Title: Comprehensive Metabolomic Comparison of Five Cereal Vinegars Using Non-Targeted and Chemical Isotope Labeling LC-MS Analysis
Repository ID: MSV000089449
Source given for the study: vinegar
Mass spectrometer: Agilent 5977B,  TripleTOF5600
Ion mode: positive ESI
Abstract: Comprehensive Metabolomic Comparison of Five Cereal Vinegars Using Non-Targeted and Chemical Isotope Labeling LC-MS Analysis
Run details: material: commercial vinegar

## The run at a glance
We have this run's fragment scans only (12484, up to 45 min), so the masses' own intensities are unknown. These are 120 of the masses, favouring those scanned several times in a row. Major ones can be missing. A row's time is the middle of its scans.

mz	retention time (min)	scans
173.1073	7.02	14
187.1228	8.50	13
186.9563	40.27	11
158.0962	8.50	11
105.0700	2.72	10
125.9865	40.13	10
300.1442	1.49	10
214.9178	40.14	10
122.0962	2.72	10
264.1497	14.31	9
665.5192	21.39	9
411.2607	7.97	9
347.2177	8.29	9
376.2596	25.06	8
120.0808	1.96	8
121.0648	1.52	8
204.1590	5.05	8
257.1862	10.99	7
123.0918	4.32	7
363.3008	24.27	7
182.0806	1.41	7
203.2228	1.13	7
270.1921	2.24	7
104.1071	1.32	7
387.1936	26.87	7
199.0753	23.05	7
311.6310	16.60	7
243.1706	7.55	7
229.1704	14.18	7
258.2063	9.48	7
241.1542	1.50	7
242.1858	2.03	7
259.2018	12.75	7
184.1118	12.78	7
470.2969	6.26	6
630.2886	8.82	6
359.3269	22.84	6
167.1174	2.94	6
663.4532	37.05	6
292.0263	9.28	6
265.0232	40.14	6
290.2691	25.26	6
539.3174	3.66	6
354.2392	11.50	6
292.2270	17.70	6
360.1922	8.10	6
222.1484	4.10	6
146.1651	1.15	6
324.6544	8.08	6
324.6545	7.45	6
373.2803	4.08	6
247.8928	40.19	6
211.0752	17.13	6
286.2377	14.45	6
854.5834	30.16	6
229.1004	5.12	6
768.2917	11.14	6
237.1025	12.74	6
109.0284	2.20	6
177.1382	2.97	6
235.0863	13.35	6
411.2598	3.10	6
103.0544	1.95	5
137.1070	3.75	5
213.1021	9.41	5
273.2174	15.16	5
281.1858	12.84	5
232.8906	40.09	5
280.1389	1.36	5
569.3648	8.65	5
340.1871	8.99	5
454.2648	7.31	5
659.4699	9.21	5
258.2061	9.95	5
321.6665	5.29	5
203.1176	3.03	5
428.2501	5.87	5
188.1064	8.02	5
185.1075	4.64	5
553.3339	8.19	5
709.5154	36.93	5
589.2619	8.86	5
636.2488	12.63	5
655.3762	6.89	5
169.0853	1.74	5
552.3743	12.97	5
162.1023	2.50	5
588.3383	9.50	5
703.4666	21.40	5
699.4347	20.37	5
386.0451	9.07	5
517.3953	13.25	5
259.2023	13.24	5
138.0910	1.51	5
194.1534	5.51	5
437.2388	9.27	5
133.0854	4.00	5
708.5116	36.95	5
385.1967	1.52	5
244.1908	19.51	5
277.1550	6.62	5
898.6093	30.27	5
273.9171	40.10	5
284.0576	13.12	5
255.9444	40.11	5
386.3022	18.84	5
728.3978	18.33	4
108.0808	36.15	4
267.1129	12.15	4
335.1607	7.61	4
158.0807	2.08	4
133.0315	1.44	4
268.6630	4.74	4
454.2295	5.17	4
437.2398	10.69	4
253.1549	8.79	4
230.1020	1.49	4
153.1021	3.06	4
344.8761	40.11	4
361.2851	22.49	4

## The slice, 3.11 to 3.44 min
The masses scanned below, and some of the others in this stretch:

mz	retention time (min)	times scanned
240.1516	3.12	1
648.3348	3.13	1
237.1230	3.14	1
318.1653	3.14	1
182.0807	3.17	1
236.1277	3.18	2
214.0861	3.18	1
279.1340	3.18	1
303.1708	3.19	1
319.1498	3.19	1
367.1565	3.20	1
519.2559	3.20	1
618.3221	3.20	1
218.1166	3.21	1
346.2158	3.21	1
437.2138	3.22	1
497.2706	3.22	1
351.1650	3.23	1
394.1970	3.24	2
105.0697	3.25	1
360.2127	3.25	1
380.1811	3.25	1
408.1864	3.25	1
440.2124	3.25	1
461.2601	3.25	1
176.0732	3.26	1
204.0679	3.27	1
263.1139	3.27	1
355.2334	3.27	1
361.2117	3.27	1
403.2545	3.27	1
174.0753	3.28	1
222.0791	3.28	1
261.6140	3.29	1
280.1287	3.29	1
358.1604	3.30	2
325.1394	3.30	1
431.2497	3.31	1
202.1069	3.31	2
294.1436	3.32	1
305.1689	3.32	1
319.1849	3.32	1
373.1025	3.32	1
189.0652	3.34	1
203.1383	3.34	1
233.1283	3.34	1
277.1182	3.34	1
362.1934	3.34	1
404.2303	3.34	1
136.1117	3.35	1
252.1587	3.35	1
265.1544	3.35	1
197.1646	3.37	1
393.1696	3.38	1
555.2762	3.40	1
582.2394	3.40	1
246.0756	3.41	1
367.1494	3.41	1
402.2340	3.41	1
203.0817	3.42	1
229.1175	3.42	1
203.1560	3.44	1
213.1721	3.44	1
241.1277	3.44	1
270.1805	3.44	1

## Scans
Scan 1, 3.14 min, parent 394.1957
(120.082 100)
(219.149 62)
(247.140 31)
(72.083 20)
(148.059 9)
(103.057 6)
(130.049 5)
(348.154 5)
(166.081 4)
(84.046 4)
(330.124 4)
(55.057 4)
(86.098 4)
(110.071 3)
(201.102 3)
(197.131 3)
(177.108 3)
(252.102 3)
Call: Tentative composition C17H29N3NaO6+. This ion alone may not settle the call.

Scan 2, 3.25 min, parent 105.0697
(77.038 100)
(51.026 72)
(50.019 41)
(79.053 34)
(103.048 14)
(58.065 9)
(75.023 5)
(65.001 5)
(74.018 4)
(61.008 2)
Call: Tentative composition C8H9+. May be an in-source fragment.
Annotated peaks:
- m/z 79.053 C6H7+ (loss of C2H2)
- m/z 77.038 C6H5+ (loss of C2H4)

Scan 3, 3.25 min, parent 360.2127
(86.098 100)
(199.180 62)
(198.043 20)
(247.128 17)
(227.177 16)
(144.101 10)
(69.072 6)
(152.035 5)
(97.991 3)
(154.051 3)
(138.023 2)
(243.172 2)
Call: Composition C16H30N3O6+; not identified further.

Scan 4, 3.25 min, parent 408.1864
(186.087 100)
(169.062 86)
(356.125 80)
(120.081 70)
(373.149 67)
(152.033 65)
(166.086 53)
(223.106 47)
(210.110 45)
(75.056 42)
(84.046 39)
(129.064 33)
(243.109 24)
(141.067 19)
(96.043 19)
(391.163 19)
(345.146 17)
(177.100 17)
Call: Likely formula C18H25N5O6 ([M+H]+, ion C18H26N5O6+). Likely class: Polypeptides.
Annotated peaks:
- m/z 391.163 C18H23N4O6+ (loss of NH3)
- m/z 373.149 C18H21N4O5+ (loss of H2O + NH3)
- m/z 243.109 C9H15N4O4+ (loss of C9H11NO2)
- m/z 186.087 C7H12N3O3+
- m/z 169.062 C10H7N3+•
- m/z 166.086 C9H12NO2+
- m/z 141.067 C6H9N2O2+
- m/z 120.081 C8H10N+
- m/z 75.056 C2H7N2O+
Structure candidates for C18H25N5O6 [M+H]+, most likely first:
- NCC(=O)NC(CCC(N)=O)C(=O)NCC(=O)NC(Cc1ccccc1)C(=O)O (in silico) 0.17
- other 0.83

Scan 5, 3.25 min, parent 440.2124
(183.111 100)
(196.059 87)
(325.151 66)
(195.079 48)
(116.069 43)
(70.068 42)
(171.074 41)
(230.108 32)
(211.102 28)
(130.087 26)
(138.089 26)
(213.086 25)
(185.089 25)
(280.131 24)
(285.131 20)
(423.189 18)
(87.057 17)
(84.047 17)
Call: Likely formula C19H29N5O7 ([M+H]+, ion C19H30N5O7+). Likely class: Polypeptides.
Annotated peaks:
- m/z 423.189 C19H27N4O7+ (loss of NH3)
- m/z 325.151 C14H21N4O5+ (loss of C5H9NO2)
- m/z 213.086 C9H13N2O4+
- m/z 211.102 C5H15N4O5+
- m/z 195.079 C12H9N3+•
- m/z 183.111 C7H13N5O+•
- m/z 171.074 C5H9N5O2+•
- m/z 138.089 C3H12N3O3+
- m/z 130.087 C6H12NO2+
Structure candidates for C19H29N5O7 [M+H]+, most likely first:
- CC(C)C(NC(=O)C1CCC(=O)N1)C(=O)NC(CC(N)=O)C(=O)N1CCCC1C(=O)O (in silico) 0.10
- other 0.90

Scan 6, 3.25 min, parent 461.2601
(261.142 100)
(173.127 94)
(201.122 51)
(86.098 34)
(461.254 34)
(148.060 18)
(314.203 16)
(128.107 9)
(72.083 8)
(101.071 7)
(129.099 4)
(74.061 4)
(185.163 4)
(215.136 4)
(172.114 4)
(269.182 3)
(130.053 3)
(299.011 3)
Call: By mass alone: 101.071 C4H9N2O+, 86.098 C5H12N+. Possible markers: 86.098 (leucine or isoleucine immonium).

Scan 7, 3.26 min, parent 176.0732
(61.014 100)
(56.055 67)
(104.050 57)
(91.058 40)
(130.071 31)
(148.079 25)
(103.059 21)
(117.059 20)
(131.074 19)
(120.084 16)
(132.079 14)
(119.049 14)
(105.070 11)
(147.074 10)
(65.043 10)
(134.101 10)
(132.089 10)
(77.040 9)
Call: Precursor loses CO to 148.079.

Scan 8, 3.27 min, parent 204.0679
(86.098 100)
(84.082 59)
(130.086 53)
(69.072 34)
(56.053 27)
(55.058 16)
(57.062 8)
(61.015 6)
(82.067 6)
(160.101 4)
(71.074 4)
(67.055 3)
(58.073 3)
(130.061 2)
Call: Tentative composition C8H14NO3S+. This ion alone may not settle the call.

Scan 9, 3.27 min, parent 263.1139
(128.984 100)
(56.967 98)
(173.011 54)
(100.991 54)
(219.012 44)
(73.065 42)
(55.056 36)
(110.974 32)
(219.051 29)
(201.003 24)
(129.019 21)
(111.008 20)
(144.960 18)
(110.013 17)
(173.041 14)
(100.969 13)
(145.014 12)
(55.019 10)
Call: Unassigned.

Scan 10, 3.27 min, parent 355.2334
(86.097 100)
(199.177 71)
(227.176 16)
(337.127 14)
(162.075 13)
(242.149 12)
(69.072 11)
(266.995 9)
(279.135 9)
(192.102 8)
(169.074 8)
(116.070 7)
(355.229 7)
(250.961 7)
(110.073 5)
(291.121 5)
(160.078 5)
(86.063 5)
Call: By mass alone: 116.070 C5H10NO2+, 86.097 C5H12N+. Possible markers: 86.097 (leucine or isoleucine immonium).

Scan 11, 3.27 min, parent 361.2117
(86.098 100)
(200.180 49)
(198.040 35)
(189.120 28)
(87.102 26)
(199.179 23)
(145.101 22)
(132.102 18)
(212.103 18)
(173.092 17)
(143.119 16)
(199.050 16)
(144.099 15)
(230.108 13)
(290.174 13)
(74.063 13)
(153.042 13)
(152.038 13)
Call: By mass alone: 145.101 C11H13+.

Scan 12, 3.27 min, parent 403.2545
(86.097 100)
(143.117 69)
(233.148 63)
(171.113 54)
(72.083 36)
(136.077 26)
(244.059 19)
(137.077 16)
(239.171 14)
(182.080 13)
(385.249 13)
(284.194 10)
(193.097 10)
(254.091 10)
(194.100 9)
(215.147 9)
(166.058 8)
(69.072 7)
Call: Likely formula C18H34N4O6 ([M+H]+, ion C18H35N4O6+). Likely class: Polypeptides.
Annotated peaks:
- m/z 239.171 C8H23N4O4+ (loss of C10H12O2)
- m/z 233.148 C10H21N2O4+ (loss of C8H14N2O2)
- m/z 193.097 C10H13N2O2+
- m/z 171.113 C8H15N2O2+
- m/z 143.117 C7H15N2O+
- m/z 136.077 C8H10NO+
- m/z 86.097 C5H12N+

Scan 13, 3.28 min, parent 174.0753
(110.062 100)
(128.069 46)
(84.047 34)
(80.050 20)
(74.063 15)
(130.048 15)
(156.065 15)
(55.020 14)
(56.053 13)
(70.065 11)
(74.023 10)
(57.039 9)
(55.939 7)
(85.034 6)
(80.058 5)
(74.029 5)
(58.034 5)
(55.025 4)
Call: Precursor loses H2O to 156.065. By mass alone: 80.050 C5H6N+, 74.023 C2H4NO2+, 70.065 C4H8N+.

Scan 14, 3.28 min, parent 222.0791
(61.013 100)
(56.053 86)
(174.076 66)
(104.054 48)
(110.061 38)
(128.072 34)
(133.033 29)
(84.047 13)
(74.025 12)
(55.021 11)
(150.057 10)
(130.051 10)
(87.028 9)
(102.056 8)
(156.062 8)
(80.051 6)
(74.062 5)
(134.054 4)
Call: Likely formula C8H15NO4S ([M+H]+, ion C8H16NO4S+).

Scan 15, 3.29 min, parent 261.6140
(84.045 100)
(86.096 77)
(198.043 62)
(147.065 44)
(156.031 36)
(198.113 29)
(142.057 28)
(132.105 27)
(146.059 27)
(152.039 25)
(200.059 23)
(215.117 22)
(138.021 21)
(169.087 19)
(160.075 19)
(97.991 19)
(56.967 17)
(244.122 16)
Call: No confident match or formula.

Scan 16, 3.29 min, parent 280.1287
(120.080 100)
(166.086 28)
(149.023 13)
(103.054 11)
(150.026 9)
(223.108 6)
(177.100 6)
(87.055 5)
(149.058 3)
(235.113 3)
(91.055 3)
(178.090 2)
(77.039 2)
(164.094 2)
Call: Likely Gly-Gly-Phe, NCC(=O)NCC(=O)NC(Cc1ccccc1)C(=O)O or a close isomer (C13H17N3O4, [M+H]+). Likely class: Carboxylic acids and derivatives.
Annotated peaks:
- m/z 223.108 C11H15N2O3+ (loss of C2H3NO)
- m/z 166.086 C9H12NO2+ (loss of C4H6N2O2)
- m/z 149.023 C8H5O3+ (loss of C5H13N3O)
- m/z 120.080 C8H10N+ (loss of C5H8N2O4)
- m/z 103.054 C8H7+ (loss of C5H11N3O4)
- m/z 87.055 C3H7N2O+ (loss of C10H11NO3)

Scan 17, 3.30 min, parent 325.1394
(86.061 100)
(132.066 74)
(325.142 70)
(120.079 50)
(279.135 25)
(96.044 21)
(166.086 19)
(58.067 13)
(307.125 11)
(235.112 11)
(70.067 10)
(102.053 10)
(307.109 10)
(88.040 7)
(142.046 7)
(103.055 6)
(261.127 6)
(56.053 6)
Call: Likely formula C15H20N2O6 ([M+H]+, ion C15H21N2O6+). Likely class: Carboxylic acids and derivatives.
Annotated peaks:
- m/z 325.142 C15H21N2O6+ (precursor)
- m/z 279.135 C14H19N2O4+ (loss of CH2O2)
- m/z 166.086 C9H12NO2+ (loss of C6H9NO4)
- m/z 132.066 C5H10NO3+ (loss of C10H11NO3)
- m/z 103.055 C8H7+
- m/z 96.044 C5H6NO+
- m/z 88.040 C3H6NO2+
- m/z 86.061 C4H8NO+

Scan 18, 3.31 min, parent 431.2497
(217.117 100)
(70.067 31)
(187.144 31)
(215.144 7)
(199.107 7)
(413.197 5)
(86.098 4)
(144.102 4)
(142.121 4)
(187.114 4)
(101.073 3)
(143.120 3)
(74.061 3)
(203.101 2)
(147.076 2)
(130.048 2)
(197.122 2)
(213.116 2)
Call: Likely formula C19H34N4O7 ([M+H]+, ion C19H35N4O7+). Likely class: Polypeptides.
Annotated peaks:
- m/z 217.117 C9H17N2O4+
- m/z 215.144 C15H19O+
- m/z 199.107 C9H15N2O3+
- m/z 187.144 C9H19N2O2+
- m/z 144.102 C7H14NO2+
- m/z 86.098 C5H12N+
Structure candidates for C19H34N4O7 [M+H]+, most likely first:
- CCC(C)C(N)C(=O)NC(C(=O)N1CCCC1C(=O)NC(C(=O)O)C(C)O)C(C)O (in silico) 0.20
- other 0.80

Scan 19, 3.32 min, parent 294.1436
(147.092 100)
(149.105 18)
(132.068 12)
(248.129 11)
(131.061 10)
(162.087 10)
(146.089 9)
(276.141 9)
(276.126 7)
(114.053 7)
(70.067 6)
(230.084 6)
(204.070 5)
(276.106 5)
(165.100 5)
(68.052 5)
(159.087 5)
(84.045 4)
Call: By mass alone: 147.092 C9H11N2+. Formula candidates: C14H20N3O4+ 0.22.

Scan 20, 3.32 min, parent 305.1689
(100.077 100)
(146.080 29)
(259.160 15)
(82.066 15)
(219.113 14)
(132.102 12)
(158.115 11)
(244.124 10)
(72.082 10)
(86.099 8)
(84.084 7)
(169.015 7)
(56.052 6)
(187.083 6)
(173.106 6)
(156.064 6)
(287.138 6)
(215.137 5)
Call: By mass alone: 146.080 C6H12NO3+, 82.066 C5H8N+, 72.082 C4H10N+.

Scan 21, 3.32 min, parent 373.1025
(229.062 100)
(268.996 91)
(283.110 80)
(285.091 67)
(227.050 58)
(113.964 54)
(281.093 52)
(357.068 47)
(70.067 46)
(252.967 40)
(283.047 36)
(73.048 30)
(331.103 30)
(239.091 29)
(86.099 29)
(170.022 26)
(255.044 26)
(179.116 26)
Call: Precursor loses C8H13NO5 to 170.022.

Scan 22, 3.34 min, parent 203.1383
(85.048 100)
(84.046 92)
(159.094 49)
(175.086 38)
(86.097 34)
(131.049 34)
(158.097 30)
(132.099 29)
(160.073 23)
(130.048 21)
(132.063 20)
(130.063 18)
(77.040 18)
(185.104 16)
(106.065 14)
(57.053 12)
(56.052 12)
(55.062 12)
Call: Tentative composition C9H19N2O3+. The call may need more than this one scan. Some main peaks are unassigned, so the spectrum may be mixed.

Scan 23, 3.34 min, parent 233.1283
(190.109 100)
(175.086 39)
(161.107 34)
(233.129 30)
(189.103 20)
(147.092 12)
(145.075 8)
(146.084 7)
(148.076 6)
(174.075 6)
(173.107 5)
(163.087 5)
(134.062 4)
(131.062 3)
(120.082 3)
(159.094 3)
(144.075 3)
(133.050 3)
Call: Likely formula C13H16N2O2 ([M+H]+, ion C13H17N2O2+).
Annotated peaks:
- m/z 233.129 C13H17N2O2+ (precursor)
- m/z 190.109 C11H14N2O+•
- m/z 189.103 C11H13N2O+ (loss of C2H4O)
- m/z 175.086 C10H11N2O+ (loss of C3H6O)
- m/z 173.107 C11H13N2+ (loss of C2H4O2)
- m/z 163.087 C9H11N2O+ (loss of C4H6O)
- m/z 161.107 C10H13N2+ (loss of C3H4O2)
- m/z 148.076 C9H10NO+ (loss of C4H7NO)
- m/z 147.092 C9H11N2+ (loss of C4H6O2)

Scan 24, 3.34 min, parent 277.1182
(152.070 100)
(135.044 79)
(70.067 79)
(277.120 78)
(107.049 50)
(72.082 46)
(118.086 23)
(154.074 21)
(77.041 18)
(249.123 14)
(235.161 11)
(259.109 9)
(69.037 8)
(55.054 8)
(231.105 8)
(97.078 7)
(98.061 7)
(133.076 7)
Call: Likely formula C14H16N2O4 ([M+H]+, ion C14H17N2O4+). Likely class: Carboxylic acids and derivatives.
Annotated peaks:
- m/z 277.120 C14H17N2O4+ (precursor)
- m/z 259.109 C14H15N2O3+ (loss of H2O)
- m/z 249.123 C13H17N2O3+ (loss of CO)
- m/z 152.070 C8H10NO2+ (loss of C6H7NO2)
- m/z 135.044 C8H7O2+ (loss of C6H10N2O2)
- m/z 133.076 C8H9N2+ (loss of C6H8O4)
- m/z 118.086 C5H12NO2+ (loss of C9H5NO2)
- m/z 107.049 C7H7O+ (loss of C7H10N2O3)
- m/z 55.054 C4H7+
Structure candidates for C14H16N2O4 [M+H]+, most likely first:
- JS-3, O=C1NC(Cc2ccc(O)c(O)c2)C(=O)N2CCCC12 0.38
- other 0.62

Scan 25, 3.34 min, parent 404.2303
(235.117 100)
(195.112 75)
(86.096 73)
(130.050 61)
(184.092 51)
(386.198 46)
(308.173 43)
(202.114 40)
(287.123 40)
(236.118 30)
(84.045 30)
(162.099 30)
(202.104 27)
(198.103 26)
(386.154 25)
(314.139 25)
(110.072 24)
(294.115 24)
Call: By mass alone: 130.050 C5H8NO3+, 86.096 C5H12N+, 84.045 C4H6NO+. Possible markers: 86.096 (leucine or isoleucine immonium), 84.045 (glutamate or glutamine fragment).

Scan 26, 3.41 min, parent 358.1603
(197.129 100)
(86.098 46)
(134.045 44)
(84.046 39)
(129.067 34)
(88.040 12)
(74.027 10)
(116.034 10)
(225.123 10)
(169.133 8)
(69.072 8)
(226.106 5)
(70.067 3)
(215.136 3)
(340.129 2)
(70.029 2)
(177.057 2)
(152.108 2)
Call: Likely formula C15H23N3O7 ([M+H]+, ion C15H24N3O7+).
Annotated peaks:
- m/z 226.106 C11H16NO4+ (loss of C4H8N2O3)
- m/z 225.123 C11H17N2O3+ (loss of C4H7NO4)
- m/z 197.129 C10H17N2O2+ (loss of C5H7NO5)
- m/z 169.133 C9H17N2O+ (loss of C6H7NO6)
- m/z 134.045 C4H8NO4+
- m/z 116.034 C4H6NO3+
- m/z 88.040 C3H6NO2+
- m/z 84.046 C4H6NO+
Structure candidates, most likely first:
- CC(C)CC(NC(=O)C1CCC(=O)N1)C(=O)NC(CC(=O)O)C(=O)O as [M+H]+ (in silico) 0.16
- Glu-Leu-Asp, CC(C)CC(NC(=O)C(N)CCC(=O)O)C(=O)NC(CC(=O)O)C(=O)O as [M+H-H2O]+ 0.04
- other 0.80

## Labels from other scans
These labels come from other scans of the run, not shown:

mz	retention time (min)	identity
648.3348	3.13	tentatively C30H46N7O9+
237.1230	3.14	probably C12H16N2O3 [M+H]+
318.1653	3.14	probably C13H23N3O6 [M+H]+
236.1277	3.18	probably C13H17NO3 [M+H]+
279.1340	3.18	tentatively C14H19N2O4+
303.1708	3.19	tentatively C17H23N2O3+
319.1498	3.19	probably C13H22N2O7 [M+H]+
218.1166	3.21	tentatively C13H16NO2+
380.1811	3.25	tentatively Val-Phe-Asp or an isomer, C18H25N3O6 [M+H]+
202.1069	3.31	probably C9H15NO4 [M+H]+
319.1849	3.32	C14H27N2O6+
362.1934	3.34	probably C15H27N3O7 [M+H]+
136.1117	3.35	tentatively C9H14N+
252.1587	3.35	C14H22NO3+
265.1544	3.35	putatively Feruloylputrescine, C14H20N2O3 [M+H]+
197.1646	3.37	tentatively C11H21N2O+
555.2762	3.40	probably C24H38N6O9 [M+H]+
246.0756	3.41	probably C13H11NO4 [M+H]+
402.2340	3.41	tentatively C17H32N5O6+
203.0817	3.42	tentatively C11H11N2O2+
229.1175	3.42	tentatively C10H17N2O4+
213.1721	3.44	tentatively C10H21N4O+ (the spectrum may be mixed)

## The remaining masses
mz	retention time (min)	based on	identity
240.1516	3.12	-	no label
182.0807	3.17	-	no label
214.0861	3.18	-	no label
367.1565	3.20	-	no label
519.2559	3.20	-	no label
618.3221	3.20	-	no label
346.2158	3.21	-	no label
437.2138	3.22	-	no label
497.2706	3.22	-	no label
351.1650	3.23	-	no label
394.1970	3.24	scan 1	tentatively C17H29N3NaO6+
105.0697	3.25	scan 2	tentatively C8H9+
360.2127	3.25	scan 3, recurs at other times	probably C16H30N3O6+ (perhaps background, or a peak's tail)
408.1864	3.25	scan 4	probably C18H25N5O6 [M+H]+
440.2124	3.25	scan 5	probably C19H29N5O7 [M+H]+
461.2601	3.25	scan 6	no label
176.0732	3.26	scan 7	no label
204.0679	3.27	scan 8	tentatively C8H14NO3S+
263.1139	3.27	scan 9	no label
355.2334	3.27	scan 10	no label
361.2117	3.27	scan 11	no label
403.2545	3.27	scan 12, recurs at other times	probably C18H34N4O6 [M+H]+ (perhaps background, or a peak's tail)
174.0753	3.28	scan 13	no label
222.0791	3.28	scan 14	probably C8H15NO4S [M+H]+
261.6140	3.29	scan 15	no label
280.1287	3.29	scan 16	likely Gly-Gly-Phe or an isomer, C13H17N3O4 [M+H]+
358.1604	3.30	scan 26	probably C15H23N3O7 [M+H]+
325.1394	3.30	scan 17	probably C15H20N2O6 [M+H]+
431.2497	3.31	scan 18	probably C19H34N4O7 [M+H]+
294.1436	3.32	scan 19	no label
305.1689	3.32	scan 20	no label
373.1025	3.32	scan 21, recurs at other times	no label (perhaps background, or a peak's tail)
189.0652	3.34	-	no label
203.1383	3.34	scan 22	tentatively C9H19N2O3+ (the spectrum may be mixed)
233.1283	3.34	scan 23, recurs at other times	probably C13H16N2O2 [M+H]+ (perhaps background, or a peak's tail)
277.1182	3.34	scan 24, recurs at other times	probably C14H16N2O4 [M+H]+ (perhaps background, or a peak's tail)
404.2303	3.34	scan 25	no label
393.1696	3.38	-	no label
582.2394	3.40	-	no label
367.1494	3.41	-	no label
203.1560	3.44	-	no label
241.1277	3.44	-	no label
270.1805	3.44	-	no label